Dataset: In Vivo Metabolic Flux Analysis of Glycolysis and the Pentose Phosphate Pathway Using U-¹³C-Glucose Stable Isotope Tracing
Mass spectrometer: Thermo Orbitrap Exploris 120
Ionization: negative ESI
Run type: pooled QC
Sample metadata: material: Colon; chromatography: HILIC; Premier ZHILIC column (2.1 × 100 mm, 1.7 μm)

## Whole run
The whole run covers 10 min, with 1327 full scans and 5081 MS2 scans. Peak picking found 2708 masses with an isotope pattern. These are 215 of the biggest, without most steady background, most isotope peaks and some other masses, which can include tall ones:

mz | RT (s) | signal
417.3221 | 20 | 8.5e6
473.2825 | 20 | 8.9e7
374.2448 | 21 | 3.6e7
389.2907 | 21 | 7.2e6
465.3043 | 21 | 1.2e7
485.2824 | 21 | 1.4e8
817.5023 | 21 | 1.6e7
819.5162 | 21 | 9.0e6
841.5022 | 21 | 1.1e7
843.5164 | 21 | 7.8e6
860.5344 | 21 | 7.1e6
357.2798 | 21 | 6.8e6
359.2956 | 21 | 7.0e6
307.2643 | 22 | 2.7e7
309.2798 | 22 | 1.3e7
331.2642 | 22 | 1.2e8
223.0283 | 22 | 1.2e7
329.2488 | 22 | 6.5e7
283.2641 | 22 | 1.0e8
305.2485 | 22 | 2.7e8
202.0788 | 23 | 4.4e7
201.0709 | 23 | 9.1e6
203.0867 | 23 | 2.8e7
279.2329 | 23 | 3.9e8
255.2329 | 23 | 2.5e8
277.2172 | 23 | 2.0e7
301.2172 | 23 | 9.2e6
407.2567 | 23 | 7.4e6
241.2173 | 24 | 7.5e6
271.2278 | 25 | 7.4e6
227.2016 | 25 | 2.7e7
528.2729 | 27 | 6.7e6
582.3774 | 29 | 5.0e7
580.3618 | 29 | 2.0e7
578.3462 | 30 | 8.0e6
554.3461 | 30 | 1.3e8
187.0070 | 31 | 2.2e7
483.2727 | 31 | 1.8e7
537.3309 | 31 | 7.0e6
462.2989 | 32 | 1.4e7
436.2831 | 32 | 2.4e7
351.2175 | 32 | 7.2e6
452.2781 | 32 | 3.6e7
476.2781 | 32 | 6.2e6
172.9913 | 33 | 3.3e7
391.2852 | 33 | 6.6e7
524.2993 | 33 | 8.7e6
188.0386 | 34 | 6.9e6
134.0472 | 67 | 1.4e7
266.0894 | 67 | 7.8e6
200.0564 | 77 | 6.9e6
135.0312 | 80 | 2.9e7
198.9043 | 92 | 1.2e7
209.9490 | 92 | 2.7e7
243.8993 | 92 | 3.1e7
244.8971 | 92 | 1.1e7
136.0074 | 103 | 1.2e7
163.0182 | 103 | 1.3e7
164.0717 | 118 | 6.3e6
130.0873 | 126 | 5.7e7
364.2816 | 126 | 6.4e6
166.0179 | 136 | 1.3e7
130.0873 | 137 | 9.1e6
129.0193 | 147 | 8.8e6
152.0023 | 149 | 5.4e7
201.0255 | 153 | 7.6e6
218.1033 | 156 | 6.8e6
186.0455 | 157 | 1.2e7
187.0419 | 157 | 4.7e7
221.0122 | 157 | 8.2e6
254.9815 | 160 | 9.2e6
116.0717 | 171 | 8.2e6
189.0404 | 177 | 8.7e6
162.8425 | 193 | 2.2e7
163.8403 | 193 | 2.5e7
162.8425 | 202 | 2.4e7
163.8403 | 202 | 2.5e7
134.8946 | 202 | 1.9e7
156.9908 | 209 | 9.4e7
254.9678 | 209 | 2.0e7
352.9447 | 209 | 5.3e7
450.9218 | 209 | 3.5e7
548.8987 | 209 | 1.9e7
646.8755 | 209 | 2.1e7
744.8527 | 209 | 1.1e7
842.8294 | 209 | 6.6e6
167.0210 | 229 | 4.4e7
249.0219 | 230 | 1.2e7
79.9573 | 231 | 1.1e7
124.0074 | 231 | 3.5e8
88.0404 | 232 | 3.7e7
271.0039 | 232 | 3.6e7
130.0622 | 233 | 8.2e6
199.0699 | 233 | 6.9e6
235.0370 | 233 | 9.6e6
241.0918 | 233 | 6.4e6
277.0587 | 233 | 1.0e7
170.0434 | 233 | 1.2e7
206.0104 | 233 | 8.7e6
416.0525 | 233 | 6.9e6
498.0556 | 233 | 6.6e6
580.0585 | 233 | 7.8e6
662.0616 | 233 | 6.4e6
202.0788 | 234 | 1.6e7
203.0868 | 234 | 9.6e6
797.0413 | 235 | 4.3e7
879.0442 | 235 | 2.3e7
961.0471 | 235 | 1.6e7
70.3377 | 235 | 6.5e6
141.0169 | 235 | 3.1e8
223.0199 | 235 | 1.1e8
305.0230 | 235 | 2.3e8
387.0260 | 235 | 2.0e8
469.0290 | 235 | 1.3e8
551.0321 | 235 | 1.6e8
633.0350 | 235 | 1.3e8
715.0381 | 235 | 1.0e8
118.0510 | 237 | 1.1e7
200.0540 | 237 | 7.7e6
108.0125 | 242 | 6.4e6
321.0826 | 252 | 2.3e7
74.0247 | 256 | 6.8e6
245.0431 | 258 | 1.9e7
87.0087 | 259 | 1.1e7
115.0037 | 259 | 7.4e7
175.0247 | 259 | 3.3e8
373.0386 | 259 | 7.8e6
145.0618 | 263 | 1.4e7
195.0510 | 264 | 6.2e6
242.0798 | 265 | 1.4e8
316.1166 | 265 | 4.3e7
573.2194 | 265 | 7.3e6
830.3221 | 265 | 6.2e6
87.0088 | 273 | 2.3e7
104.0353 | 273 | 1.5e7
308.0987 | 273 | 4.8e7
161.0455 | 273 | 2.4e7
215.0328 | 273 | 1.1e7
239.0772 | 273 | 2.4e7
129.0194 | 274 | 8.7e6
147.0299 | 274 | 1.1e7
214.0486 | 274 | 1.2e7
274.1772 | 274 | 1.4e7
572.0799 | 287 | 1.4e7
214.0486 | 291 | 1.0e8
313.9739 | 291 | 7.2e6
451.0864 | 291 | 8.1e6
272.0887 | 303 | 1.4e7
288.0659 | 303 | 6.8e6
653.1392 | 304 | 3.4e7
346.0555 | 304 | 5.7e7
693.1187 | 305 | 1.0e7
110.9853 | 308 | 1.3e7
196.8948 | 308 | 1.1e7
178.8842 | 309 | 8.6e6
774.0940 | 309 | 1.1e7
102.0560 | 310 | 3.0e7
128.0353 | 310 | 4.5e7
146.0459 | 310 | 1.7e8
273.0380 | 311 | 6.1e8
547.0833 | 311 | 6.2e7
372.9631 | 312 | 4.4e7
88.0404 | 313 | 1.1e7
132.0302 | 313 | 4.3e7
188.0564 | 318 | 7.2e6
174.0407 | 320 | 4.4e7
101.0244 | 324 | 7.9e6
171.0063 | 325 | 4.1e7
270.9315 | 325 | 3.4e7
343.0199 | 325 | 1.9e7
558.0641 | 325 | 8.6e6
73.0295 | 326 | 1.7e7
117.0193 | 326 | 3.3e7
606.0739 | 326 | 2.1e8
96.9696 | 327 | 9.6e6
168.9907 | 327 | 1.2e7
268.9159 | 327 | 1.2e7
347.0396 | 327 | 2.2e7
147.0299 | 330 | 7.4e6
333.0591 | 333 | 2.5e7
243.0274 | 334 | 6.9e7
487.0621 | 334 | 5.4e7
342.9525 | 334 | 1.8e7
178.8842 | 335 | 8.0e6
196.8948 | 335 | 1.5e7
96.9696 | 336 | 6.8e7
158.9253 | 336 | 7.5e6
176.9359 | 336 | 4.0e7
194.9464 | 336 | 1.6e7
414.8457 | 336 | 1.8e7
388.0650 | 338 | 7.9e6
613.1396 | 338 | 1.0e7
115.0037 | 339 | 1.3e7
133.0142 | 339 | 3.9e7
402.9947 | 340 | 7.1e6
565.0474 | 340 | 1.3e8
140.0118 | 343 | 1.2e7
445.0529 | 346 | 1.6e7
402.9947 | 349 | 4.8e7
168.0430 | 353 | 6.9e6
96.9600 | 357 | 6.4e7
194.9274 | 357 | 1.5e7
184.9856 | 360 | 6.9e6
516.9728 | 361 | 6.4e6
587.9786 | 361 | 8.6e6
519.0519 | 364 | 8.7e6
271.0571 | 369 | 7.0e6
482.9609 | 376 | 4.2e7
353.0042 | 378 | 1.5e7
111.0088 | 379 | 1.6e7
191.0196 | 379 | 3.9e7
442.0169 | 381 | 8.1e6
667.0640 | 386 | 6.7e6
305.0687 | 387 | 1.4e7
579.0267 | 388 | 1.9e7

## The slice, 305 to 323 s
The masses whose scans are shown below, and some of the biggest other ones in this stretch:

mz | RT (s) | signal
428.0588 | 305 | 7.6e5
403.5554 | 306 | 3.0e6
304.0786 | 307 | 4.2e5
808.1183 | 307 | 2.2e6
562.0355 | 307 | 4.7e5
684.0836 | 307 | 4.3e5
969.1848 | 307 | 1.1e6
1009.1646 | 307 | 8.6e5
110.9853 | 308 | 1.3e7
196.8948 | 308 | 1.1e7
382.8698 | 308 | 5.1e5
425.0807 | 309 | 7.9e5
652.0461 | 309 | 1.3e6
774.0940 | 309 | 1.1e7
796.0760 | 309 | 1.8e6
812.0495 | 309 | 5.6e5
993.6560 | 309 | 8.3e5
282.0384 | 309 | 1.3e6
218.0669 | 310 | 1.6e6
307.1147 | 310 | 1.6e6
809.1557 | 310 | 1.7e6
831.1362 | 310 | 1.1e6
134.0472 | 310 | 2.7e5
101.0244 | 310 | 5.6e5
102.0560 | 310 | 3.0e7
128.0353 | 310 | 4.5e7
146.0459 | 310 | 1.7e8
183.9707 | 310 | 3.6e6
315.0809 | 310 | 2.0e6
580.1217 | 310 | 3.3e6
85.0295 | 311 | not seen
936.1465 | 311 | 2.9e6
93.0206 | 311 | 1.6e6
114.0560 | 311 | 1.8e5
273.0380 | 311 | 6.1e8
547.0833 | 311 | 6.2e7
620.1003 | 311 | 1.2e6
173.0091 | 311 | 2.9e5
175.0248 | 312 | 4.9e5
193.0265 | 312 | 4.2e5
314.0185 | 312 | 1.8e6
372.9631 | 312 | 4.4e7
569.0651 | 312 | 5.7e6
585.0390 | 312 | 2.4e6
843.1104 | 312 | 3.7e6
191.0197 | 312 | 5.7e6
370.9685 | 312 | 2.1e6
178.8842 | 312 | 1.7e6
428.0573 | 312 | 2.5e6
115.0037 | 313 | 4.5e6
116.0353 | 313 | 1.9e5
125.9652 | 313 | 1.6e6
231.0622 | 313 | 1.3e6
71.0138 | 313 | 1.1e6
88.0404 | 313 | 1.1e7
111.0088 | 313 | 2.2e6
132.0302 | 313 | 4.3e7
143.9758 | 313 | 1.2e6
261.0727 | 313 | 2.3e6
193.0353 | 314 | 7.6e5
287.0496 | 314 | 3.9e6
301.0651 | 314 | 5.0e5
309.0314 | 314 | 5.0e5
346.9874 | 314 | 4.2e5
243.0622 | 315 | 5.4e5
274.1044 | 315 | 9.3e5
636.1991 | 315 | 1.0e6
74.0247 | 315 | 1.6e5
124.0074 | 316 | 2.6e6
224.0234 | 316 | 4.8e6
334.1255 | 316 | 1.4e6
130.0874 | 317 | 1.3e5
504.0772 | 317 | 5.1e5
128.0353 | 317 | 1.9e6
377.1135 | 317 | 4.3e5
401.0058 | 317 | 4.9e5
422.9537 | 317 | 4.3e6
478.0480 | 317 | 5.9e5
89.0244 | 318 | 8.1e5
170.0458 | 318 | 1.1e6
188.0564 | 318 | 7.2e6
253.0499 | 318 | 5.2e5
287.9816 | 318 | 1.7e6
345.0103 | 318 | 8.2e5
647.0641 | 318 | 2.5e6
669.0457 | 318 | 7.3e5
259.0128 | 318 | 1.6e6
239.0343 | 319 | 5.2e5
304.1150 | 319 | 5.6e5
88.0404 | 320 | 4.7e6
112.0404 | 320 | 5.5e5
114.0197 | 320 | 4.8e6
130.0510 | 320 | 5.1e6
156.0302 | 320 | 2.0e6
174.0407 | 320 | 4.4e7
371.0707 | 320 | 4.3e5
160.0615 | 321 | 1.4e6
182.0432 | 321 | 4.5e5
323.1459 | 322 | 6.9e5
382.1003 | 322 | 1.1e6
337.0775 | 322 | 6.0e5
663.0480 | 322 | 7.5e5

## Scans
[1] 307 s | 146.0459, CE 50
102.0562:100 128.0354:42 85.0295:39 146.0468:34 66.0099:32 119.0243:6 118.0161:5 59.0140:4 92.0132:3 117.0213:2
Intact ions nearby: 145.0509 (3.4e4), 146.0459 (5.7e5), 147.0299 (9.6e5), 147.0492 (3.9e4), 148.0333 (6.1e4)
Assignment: Composition C5H8NO4-; not identified further. Estimated probability 1.00.
Peak assignments:
  146.0468: precursor
  128.0354: C5H6NO3- (H2O lost)
  102.0562: C4H8NO2- (CO2 lost)
  85.0295: C4H5O2- (CH3NO2 lost)

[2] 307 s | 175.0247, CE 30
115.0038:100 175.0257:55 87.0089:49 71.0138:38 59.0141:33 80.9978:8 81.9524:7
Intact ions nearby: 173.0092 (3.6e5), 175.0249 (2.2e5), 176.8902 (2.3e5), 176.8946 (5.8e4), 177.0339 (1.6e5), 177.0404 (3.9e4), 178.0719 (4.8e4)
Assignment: Composition C6H7O6-; not identified further. Estimated probability 1.00. Likely class: Dihydrofurans.
Peak assignments:
  175.0257: precursor
  115.0038: C4H3O4- (C2H4O2 lost)
  87.0089: C3H3O3- (C3H4O3 lost)
  80.9978: C4HO2- (C2H6O4 lost)
  71.0138: C3H3O2- (C3H4O4 lost)
  59.0141: C2H3O2- (C4H4O4 lost)

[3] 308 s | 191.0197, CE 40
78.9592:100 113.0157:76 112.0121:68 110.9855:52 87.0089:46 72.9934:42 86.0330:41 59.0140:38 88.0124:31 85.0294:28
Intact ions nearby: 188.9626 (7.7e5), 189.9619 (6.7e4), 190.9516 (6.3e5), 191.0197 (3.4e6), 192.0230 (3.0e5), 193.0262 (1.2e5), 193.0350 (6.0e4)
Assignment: Likely formula C6H8O7 ([M-H]-, ion C6H7O7-). Much of the strong signal is not assigned to this ion.

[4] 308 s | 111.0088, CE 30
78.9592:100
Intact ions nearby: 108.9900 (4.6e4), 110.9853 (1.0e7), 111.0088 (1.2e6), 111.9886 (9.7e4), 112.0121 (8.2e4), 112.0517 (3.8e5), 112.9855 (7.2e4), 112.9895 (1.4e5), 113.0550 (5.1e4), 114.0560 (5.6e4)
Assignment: Best ion formula, uncertain: C5H3O3-. Possibly formed in the source. Much of the strong signal is not assigned to this ion. The spectrum may be mixed.

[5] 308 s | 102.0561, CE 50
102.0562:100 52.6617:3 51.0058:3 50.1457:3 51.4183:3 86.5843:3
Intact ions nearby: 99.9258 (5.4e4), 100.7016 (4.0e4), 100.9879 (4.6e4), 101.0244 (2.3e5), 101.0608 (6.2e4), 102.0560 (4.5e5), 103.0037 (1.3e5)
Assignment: Elutes with scan 1, which has this ion among its fragments, so it may be a piece broken off in the ion source. From this scan alone: Composition C4H8NO2-; not identified further. Possibly formed in the source.

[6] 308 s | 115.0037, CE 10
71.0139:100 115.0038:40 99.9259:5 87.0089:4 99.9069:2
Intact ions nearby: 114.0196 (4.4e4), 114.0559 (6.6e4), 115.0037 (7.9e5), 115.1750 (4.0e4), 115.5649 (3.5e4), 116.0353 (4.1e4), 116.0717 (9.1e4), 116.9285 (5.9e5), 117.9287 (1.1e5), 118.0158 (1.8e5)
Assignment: Likely formula C4H4O4 ([M-H]-, ion C4H3O4-). Estimated probability 0.99.
Peak assignments:
  115.0038: precursor
  71.0139: C3H3O2- (CO2 lost)
Structure candidates for C4H4O4 [M-H]-, most likely first:
  Fumaric acid, O=C(O)C=CC(=O)O: 0.31
  3-hydroxy-4-oxobut-2-enoic acid, O=CC(O)=CC(=O)O: 0.11
  other: 0.58

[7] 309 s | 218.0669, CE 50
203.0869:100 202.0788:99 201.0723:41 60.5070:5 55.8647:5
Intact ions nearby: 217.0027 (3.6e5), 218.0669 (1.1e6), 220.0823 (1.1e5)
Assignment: Composition C8H12NO6-; not identified further. A better scan would help confirm this. Much of the strong signal is not assigned to this ion.

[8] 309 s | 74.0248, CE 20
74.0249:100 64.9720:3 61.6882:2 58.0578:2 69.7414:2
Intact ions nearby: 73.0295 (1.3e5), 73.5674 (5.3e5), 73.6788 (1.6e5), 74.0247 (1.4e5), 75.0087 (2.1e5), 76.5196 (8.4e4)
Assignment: Best ion formula, uncertain: C2H4NO2-. Possibly formed in the source. The spectrum may be mixed.

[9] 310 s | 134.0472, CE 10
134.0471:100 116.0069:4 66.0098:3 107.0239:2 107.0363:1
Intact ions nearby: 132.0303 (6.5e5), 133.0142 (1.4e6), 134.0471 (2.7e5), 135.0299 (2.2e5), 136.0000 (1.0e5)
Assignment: Composition C5H4N5-; not identified further. Estimated probability 1.00.
Peak assignments:
  134.0471: precursor
  107.0363: C4H3N4- (HCN lost)

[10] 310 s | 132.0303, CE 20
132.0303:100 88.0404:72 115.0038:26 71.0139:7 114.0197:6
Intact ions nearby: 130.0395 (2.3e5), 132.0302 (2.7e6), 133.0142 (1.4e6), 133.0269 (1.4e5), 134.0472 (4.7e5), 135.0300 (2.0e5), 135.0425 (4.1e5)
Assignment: Composition C4H6NO4-; not identified further. Estimated probability 1.00. Likely class: Carboxylic acids and derivatives.
Peak assignments:
  132.0303: precursor
  115.0038: C4H3O4- (NH3 lost)
  114.0197: C4H4NO3- (H2O lost)
  88.0404: C3H6NO2- (CO2 lost)
  71.0139: C3H3O2- (CH3NO2 lost)

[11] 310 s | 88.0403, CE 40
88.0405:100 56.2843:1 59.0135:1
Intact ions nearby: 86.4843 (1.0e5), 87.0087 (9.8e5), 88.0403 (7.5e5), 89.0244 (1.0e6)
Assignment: Comes out with scan 10, which has this ion among its fragments, so it may be a piece broken off in the ion source. Going by this scan only: Best ion formula, uncertain: C3H6NO2-. Possibly formed in the source.

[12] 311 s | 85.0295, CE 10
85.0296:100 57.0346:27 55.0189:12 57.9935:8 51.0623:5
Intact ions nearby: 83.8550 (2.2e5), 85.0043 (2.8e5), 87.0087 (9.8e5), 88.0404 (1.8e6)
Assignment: Likely formula C4H6O2 ([M-H]-, ion C4H5O2-). Estimated probability 0.97.
Peak assignments:
  85.0296: precursor
  57.0346: C3H5O- (CO lost)
  55.0189: C3H3O- (CH2O lost)
Structure candidates for C4H6O2 [M-H]-, most likely first:
  Methacrylic acid, C=C(C)C(=O)O: 0.32
  Crotonic acid, CC=CC(=O)O: 0.14
  other: 0.54

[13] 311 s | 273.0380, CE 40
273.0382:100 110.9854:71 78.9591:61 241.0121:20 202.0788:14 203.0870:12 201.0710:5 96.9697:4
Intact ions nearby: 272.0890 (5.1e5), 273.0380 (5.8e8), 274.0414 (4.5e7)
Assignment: Composition C7H14O9P-; not identified further. Estimated probability 1.00.
Peak assignments:
  273.0382: precursor
  241.0121: C6H10O8P- (CH4O lost)
  110.9854: CH4O4P- (C6H10O5 lost)
  96.9697: H2O4P- (C7H12O5 lost)
  78.9591: O3P- (C7H14O6 lost)

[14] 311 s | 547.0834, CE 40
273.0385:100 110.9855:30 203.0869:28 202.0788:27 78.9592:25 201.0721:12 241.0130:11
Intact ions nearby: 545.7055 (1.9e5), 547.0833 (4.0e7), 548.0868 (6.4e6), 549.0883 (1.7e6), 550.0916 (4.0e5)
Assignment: Appears at about the same time as scan 13, and together they fit one molecule, C7H15O9P, as [M-H]- there and [2M-H]- here. The ion is then C14H29O18P2-.
Peak assignments:
  273.0385: C7H14O9P-
  241.0130: C6H10O8P-
  110.9855: CH4O4P-
  78.9592: O3P-

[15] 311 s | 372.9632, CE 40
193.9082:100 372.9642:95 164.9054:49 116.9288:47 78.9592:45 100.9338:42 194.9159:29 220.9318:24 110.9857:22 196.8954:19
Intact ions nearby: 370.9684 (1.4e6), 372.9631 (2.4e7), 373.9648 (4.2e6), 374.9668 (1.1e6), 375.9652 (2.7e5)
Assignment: Reads as inorganic or metal-containing ion. Estimated probability 0.80.

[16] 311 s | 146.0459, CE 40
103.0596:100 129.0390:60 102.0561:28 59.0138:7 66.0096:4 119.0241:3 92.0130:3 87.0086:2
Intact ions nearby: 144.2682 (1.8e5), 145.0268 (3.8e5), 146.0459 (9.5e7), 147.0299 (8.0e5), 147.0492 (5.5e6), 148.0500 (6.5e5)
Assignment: Composition C5H8NO4-; not identified further. Much of the strong signal is not assigned to this ion.

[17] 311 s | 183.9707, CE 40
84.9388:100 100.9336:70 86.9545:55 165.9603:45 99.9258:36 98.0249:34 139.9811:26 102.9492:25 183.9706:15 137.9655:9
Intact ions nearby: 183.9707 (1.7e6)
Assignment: Reads as inorganic or metal-containing ion. Estimated probability 0.80.

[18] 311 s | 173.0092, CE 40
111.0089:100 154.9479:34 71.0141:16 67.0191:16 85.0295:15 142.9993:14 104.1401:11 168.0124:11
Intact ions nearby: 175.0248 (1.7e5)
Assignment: Likely formula C6H6O6 ([M-H]-, ion C6H5O6-). Estimated probability 0.93. Likely class: Carboxylic acids and derivatives.
Peak assignments:
  142.9993: C5H3O5- (CH2O lost)
  111.0089: C5H3O3- (CH2O3 lost)
  85.0295: C4H5O2- (C2O4 lost)
  71.0141: C3H3O2- (C3H2O4 lost)
  67.0191: C4H3O- (C2H2O5 lost)

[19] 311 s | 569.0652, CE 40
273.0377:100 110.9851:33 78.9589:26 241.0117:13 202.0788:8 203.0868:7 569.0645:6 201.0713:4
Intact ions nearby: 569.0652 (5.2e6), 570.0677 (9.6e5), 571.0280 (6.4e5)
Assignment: Appears at about the same time as scan 13, and the two masses fit one molecule, C7H15O9P, as [M-H]- there and [2M+Na-2H]- here. That would make the ion C14H28NaO18P2-.
Peak assignments:
  569.0645: precursor
  78.9589: O3P-

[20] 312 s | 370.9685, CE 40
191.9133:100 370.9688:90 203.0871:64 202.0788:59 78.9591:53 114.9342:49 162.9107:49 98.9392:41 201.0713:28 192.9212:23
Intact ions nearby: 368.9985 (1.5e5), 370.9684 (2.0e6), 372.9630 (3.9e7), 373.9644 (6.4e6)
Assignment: Reads as inorganic or metal-containing ion. Estimated probability 0.80.

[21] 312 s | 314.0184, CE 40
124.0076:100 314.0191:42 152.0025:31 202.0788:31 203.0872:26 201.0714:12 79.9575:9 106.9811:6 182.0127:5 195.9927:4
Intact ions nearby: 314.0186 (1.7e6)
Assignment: Likely calcium adduct ion: CaC10H12NO8-. Estimated probability 0.71.

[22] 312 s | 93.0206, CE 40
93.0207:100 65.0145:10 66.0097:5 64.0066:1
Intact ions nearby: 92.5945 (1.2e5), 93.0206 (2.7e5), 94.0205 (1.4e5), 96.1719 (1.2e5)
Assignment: Likely formula C3H2N4 ([M-H]-, ion C3HN4-).

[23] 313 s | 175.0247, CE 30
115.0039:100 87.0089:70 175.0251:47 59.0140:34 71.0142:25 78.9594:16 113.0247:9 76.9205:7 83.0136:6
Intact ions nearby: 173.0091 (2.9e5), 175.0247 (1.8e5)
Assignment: [M-H]- of Ascorbic acid (C6H8O6); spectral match. O=C1OC(C(O)CO)C(O)=C1O Could also be OCC(O)c1oc(O)c(O)c1O.
Peak assignments:
  175.0251: precursor
  115.0039: C4H3O4- (C2H4O2 lost)
  113.0247: C5H5O3- (CH2O3 lost)
  87.0089: C3H3O3- (C3H4O3 lost)
  83.0136: C4H3O2- (C2H4O4 lost)
  71.0142: C3H3O2- (C3H4O4 lost)
  59.0140: C2H3O2- (C4H4O4 lost)

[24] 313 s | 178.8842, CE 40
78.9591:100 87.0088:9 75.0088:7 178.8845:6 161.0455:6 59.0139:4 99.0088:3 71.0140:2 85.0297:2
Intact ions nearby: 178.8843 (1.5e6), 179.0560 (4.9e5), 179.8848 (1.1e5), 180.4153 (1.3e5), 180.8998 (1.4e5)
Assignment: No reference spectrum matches. Formula: undetermined.

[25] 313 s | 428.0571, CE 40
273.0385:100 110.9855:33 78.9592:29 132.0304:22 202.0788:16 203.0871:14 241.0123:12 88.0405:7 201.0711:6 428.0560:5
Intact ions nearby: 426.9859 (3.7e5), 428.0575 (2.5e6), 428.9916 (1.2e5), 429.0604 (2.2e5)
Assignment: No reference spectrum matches. Tentative formulas, best first: C18H19ClNO7S- 0.10. Low-mass fragments fit 88.0405 C3H6NO2-.

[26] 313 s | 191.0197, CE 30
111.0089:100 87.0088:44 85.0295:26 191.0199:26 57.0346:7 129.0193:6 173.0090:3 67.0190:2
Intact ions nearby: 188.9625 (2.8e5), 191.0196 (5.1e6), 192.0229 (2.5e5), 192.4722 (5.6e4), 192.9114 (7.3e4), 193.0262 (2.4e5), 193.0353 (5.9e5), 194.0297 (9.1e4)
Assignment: Putatively Citric acid (C6H8O7, [M-H]-): OC(=O)CC(O)(CC(=O)O)C(=O)O.
Peak assignments:
  191.0199: precursor
  173.0090: C6H5O6- (H2O lost)
  129.0193: C5H5O4- (CH2O3 lost)
  111.0089: C5H3O3- (CH4O4 lost)
  87.0088: C3H3O3- (C3H4O4 lost)
  85.0295: C4H5O2- (C2H2O5 lost)
  67.0190: C4H3O- (C2H4O6 lost)
  57.0346: C3H5O- (C3H2O6 lost)

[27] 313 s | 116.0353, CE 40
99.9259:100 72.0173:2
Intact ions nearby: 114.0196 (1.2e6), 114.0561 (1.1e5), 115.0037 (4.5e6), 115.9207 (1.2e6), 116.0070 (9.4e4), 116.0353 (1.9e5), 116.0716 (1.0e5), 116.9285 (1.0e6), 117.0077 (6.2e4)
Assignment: Best ion formula, uncertain: C4H6NO3-. The spectrum may be mixed.

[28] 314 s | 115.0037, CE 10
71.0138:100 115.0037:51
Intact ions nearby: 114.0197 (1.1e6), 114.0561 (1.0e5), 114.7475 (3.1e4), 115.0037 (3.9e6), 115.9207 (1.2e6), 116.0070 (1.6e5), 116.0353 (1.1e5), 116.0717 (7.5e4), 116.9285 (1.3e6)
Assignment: Comes out with scan 10, whose fragments include this mass, so it may be a piece broken off in the ion source. Going by this scan only: Likely formula C4H4O4 ([M-H]-, ion C4H3O4-). Estimated probability 0.99.
Peak assignments:
  115.0037: precursor
  71.0138: C3H3O2- (CO2 lost)
Structure candidates for C4H4O4 [M-H]-, most likely first:
  Fumaric acid, O=C(O)C=CC(=O)O: 0.41
  other: 0.59

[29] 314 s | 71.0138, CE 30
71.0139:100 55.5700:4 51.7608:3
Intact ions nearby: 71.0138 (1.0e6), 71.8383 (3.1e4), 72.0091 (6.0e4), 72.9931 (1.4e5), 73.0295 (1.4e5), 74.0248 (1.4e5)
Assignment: Best ion formula, uncertain: C3H3O2-. A better scan would help confirm this.

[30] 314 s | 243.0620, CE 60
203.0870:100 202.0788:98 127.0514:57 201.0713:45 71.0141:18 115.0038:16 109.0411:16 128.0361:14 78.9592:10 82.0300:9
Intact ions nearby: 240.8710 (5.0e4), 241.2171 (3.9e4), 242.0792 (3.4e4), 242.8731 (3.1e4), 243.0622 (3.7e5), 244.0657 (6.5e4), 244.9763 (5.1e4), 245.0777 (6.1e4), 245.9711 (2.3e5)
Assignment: Best ion formula, uncertain: C9H11N2O6-. This ion alone may not settle the call. Much of the strong signal is not assigned to this ion.

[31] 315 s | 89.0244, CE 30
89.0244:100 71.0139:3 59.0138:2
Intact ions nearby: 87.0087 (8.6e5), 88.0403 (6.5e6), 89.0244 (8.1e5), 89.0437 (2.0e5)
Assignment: Tentatively Glyceraldehyde, O=CC(O)CO or a related isomer (C3H6O3, [M-H]-). Estimated probability 0.53.
Peak assignments:
  89.0244: precursor
  71.0139: C3H3O2- (H2O lost)
  59.0138: C2H3O2- (CH2O lost)

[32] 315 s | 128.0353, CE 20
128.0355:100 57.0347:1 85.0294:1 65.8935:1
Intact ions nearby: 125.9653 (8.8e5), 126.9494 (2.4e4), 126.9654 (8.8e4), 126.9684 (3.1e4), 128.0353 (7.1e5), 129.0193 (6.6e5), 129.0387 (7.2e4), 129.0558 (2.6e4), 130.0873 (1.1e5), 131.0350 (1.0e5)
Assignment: Composition C5H6NO3-; not identified further. Estimated probability 1.00.
Peak assignments:
  128.0355: precursor
  85.0294: C4H5O2- (HNCO lost)
  57.0347: C3H5O- (C2HNO2 lost)

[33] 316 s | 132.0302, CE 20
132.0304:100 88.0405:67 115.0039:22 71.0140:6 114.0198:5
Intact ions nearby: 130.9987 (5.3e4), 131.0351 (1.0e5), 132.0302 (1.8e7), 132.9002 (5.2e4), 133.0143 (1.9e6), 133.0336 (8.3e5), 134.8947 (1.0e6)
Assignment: Composition C4H6NO4-; not identified further. Estimated probability 1.00. Likely class: Carboxylic acids and derivatives.
Peak assignments:
  132.0304: precursor
  115.0039: C4H3O4- (NH3 lost)
  114.0198: C4H4NO3- (H2O lost)
  88.0405: C3H6NO2- (CO2 lost)
  71.0140: C3H3O2- (CH3NO2 lost)

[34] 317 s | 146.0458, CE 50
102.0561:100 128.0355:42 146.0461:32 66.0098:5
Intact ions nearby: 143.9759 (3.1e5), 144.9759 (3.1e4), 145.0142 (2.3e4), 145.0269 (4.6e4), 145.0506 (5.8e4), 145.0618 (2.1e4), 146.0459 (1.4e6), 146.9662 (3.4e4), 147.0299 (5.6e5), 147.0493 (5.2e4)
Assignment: Composition C5H8NO4-; not identified further. Estimated probability 1.00. Likely class: Carboxylic acids and derivatives.
Peak assignments:
  146.0461: precursor
  128.0355: C5H6NO3- (H2O lost)
  102.0561: C4H8NO2- (CO2 lost)

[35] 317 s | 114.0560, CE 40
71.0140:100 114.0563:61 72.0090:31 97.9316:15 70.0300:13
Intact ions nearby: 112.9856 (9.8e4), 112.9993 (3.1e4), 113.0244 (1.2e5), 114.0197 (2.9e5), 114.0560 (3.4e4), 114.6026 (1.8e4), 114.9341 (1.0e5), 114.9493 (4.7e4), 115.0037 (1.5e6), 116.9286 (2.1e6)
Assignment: Composition C5H8NO2-; not identified further. Estimated probability 0.99.
Peak assignments:
  114.0563: precursor
  72.0090: C2H2NO2- (C3H6 lost)
  71.0140: C3H3O2- (C2H5N lost)
  70.0300: C3H4NO- (C2H4O lost)

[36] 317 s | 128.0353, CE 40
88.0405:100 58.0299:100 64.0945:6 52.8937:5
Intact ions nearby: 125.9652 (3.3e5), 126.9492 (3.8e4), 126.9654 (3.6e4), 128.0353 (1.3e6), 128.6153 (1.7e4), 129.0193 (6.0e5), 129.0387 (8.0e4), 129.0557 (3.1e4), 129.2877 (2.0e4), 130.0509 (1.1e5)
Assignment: Composition C5H6NO3-; not identified further. Estimated probability 0.94.
Peak assignments:
  58.0299: C2H4NO- (C3H2O2 lost)

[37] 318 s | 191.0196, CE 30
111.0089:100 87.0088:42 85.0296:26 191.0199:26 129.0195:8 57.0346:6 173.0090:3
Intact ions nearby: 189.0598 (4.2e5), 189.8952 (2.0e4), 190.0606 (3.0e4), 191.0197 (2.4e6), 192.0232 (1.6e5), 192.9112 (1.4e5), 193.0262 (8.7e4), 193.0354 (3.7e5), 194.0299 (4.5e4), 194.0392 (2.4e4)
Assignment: C6H8O7, seen as [M-H]-. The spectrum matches Citric acid, O=C(O)CC(O)(CC(=O)O)C(=O)O (MSI level 2). Class: Organic acids and derivatives > Carboxylic acids and derivatives.
Peak assignments:
  191.0199: precursor
  173.0090: C6H5O6- (H2O lost)
  129.0195: C5H5O4- (CH2O3 lost)
  111.0089: C5H3O3- (CH4O4 lost)
  87.0088: C3H3O3- (C3H4O4 lost)
  85.0296: C4H5O2- (C2H2O5 lost)
  57.0346: C3H5O- (C3H2O6 lost)

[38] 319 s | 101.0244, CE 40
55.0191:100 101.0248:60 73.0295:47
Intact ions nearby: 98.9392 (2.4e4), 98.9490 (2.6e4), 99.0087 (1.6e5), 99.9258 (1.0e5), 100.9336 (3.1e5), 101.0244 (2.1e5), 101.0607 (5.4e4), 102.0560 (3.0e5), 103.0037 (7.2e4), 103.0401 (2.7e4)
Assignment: Composition C4H5O3-; not identified further. Estimated probability 1.00.
Peak assignments:
  101.0248: precursor
  73.0295: C3H5O2- (CO lost)
  55.0191: C3H3O- (CH2O2 lost)

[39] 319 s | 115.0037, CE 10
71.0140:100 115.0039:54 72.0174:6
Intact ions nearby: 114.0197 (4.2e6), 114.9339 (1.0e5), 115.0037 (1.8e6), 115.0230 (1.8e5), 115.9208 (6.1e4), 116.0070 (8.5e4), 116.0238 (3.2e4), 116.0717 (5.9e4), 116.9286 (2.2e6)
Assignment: Elutes with scan 10, whose fragments include this mass, so it may be a piece formed before the scan. From this scan alone: Composition C4H3O4-; not identified further. Estimated probability 1.00.
Peak assignments:
  115.0039: precursor
  71.0140: C3H3O2- (CO2 lost)

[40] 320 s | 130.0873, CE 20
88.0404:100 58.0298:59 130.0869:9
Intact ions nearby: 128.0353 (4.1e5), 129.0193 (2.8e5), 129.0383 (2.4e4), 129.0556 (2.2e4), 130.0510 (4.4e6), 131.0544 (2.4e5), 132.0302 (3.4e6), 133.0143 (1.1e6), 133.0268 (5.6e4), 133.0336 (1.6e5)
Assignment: Composition C6H12NO2-; not identified further. Estimated probability 1.00.
Peak assignments:
  130.0869: precursor
  88.0404: C3H6NO2- (C3H6 lost)
  58.0298: C2H4NO- (C4H8O lost)

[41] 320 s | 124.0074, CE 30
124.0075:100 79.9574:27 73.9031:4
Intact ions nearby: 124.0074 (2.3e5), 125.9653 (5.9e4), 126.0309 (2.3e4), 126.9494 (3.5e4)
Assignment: Likely formula C2H7NO3S ([M-H]-, ion C2H6NO3S-). Estimated probability 0.97.
Structure candidates for C2H7NO3S [M-H]-, most likely first:
  Taurine, NCCS(=O)(=O)O: 0.30
  other: 0.70

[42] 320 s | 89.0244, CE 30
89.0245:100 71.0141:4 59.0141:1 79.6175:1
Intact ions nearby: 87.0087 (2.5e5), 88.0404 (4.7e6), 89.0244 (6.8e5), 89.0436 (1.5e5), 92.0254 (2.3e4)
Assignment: Tentatively Glyceraldehyde, O=CC(O)CO or a related isomer (C3H6O3, [M-H]-). Estimated probability 0.53.
Peak assignments:
  89.0245: precursor
  71.0141: C3H3O2- (H2O lost)
  59.0141: C2H3O2- (CH2O lost)

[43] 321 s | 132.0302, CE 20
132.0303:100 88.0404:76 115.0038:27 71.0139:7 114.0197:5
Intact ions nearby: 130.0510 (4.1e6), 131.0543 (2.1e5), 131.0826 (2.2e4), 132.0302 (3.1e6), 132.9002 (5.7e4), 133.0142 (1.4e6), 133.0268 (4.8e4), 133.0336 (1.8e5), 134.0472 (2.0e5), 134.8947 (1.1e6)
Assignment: Aspartic acid, NC(CC(=O)O)C(=O)O; C4H7NO4, [M-H]-. No standard was run. Estimated probability 0.97. Likely class: Carboxylic acids and derivatives.
Peak assignments:
  132.0303: precursor
  115.0038: C4H3O4- (NH3 lost)
  114.0197: C4H4NO3- (H2O lost)
  88.0404: C3H6NO2- (CO2 lost)
  71.0139: C3H3O2- (CH3NO2 lost)
Structure candidates for C4H7NO4 [M-H]-, most likely first:
  Aspartic acid, NC(CC(=O)O)C(=O)O: 0.97
  other: 0.03

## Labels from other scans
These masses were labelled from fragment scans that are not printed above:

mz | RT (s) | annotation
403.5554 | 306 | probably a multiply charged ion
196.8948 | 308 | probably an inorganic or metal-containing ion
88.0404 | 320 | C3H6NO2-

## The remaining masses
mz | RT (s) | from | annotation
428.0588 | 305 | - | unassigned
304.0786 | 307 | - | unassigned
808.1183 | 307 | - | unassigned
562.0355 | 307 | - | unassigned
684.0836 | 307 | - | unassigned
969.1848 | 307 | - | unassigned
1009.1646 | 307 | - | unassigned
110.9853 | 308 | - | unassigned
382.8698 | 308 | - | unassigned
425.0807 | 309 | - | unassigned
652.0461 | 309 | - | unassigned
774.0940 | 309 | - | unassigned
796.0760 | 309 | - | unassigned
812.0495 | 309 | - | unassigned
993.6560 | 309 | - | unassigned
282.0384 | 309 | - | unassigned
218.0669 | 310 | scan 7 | probably C8H12NO6- (the spectrum may be mixed)
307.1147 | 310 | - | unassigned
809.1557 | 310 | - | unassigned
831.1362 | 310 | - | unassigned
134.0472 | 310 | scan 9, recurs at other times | C5H4N5- (perhaps background, or a peak's tail)
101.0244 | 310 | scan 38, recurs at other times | C4H5O3- (perhaps background, or a peak's tail)
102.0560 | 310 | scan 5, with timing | C4H8NO2-, probably an in-source fragment of the molecule that gives 146.0459 (C5H9NO4)
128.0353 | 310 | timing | probably [M-H-H2O]- of the molecule that gives 146.0459 (C5H9NO4)
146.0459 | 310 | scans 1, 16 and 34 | C5H8NO4-, which with 128.0353, 315.0809 and 102.0560 fits [M-H]- of C5H9NO4
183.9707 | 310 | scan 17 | probably an inorganic or metal-containing ion
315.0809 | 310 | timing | probably [2M+Na-2H]- of the molecule that gives 146.0459 (C5H9NO4)
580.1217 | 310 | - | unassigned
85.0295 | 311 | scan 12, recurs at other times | probably C4H6O2 [M-H]- (not in the survey scan, so doubtful) (perhaps background, or a peak's tail)
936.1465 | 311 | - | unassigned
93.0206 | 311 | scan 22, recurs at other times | probably C3H2N4 [M-H]- (perhaps background, or a peak's tail)
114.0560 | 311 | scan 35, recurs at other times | C5H8NO2- (perhaps background, or a peak's tail)
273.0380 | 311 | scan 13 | C7H14O9P-, which with 547.0833 and 569.0651 fits [M-H]- of C7H15O9P
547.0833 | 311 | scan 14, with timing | probably [2M-H]- of the molecule that gives 273.0380 (C7H15O9P)
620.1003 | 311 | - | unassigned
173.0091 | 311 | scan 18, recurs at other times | probably C6H6O6 [M-H]- (perhaps background, or a peak's tail)
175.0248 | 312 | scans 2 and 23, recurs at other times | putatively Ascorbic acid or an isomer, C6H8O6 [M-H]- (perhaps background, or a peak's tail)
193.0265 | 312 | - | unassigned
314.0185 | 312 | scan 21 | probably a calcium adduct ion
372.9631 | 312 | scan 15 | probably an inorganic or metal-containing ion
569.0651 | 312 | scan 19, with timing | probably [2M+Na-2H]- of the molecule that gives 273.0380 (C7H15O9P)
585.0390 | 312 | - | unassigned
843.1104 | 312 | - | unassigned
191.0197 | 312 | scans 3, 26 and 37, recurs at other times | putatively Citric acid, C6H8O7 [M-H]- (perhaps background, or a peak's tail)
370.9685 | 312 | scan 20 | probably an inorganic or metal-containing ion
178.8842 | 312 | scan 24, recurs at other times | unassigned (perhaps background, or a peak's tail)
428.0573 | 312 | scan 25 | unassigned
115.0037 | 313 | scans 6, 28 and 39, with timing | C4H3O4-, probably an in-source fragment of the molecule that gives 132.0302 (Aspartic acid)
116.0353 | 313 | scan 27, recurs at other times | tentatively C4H6NO3- (the spectrum may be mixed) (perhaps background, or a peak's tail)
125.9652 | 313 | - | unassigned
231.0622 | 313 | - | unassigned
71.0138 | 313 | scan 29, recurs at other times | tentatively C3H3O2- (perhaps background, or a peak's tail)
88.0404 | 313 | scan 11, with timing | C3H6NO2-, probably an in-source fragment of the molecule that gives 132.0302 (Aspartic acid)
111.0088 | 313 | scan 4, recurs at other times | tentatively C5H3O3- (the spectrum may be mixed) (perhaps background, or a peak's tail)
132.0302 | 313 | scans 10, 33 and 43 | Aspartic acid, C4H7NO4 [M-H]-
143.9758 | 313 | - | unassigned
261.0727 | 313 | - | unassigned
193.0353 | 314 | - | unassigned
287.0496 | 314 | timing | probably [2M+Na-2H]- of the molecule that gives 132.0302 (Aspartic acid)
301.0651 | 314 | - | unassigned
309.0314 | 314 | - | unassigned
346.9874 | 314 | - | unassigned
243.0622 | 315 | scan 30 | tentatively C9H11N2O6- (the spectrum may be mixed)
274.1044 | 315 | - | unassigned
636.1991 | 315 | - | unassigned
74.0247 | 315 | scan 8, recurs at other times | tentatively C2H4NO2- (the spectrum may be mixed) (perhaps background, or a peak's tail)
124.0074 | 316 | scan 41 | probably C2H7NO3S [M-H]-
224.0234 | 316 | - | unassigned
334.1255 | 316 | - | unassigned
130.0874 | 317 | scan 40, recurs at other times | C6H12NO2- (perhaps background, or a peak's tail)
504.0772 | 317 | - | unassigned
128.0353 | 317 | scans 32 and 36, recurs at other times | C5H6NO3- (perhaps background, or a peak's tail)
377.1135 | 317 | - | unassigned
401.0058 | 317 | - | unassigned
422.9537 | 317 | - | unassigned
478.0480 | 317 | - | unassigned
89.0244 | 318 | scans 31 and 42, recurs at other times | tentatively Glyceraldehyde or an isomer, C3H6O3 [M-H]- (perhaps background, or a peak's tail)
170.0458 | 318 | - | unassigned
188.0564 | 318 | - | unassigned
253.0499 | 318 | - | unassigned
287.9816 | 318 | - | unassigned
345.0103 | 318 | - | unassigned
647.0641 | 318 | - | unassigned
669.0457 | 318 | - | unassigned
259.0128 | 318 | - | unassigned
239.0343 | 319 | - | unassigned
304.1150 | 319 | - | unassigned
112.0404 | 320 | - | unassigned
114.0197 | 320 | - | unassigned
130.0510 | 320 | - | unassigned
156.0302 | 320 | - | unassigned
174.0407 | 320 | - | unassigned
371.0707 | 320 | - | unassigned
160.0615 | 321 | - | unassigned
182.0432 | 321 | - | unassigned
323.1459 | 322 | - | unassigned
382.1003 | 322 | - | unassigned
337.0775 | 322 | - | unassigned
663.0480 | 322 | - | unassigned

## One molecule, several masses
- At 310 s, 4 masses probably come from one molecule, C5H9NO4: 146.0459 [M-H]-, 128.0353 [M-H-H2O]-, 315.0809 [2M+Na-2H]- and 102.0560 fragment.
- At 311 s, 3 masses probably come from one molecule, C7H15O9P: 273.0380 [M-H]-, 547.0833 [2M-H]- and 569.0651 [2M+Na-2H]-.
- At 313 s, 4 masses probably come from one molecule, Aspartic acid (C4H7NO4): 132.0302 [M-H]-, 287.0496 [2M+Na-2H]-, 88.0404 fragment and 115.0037 fragment.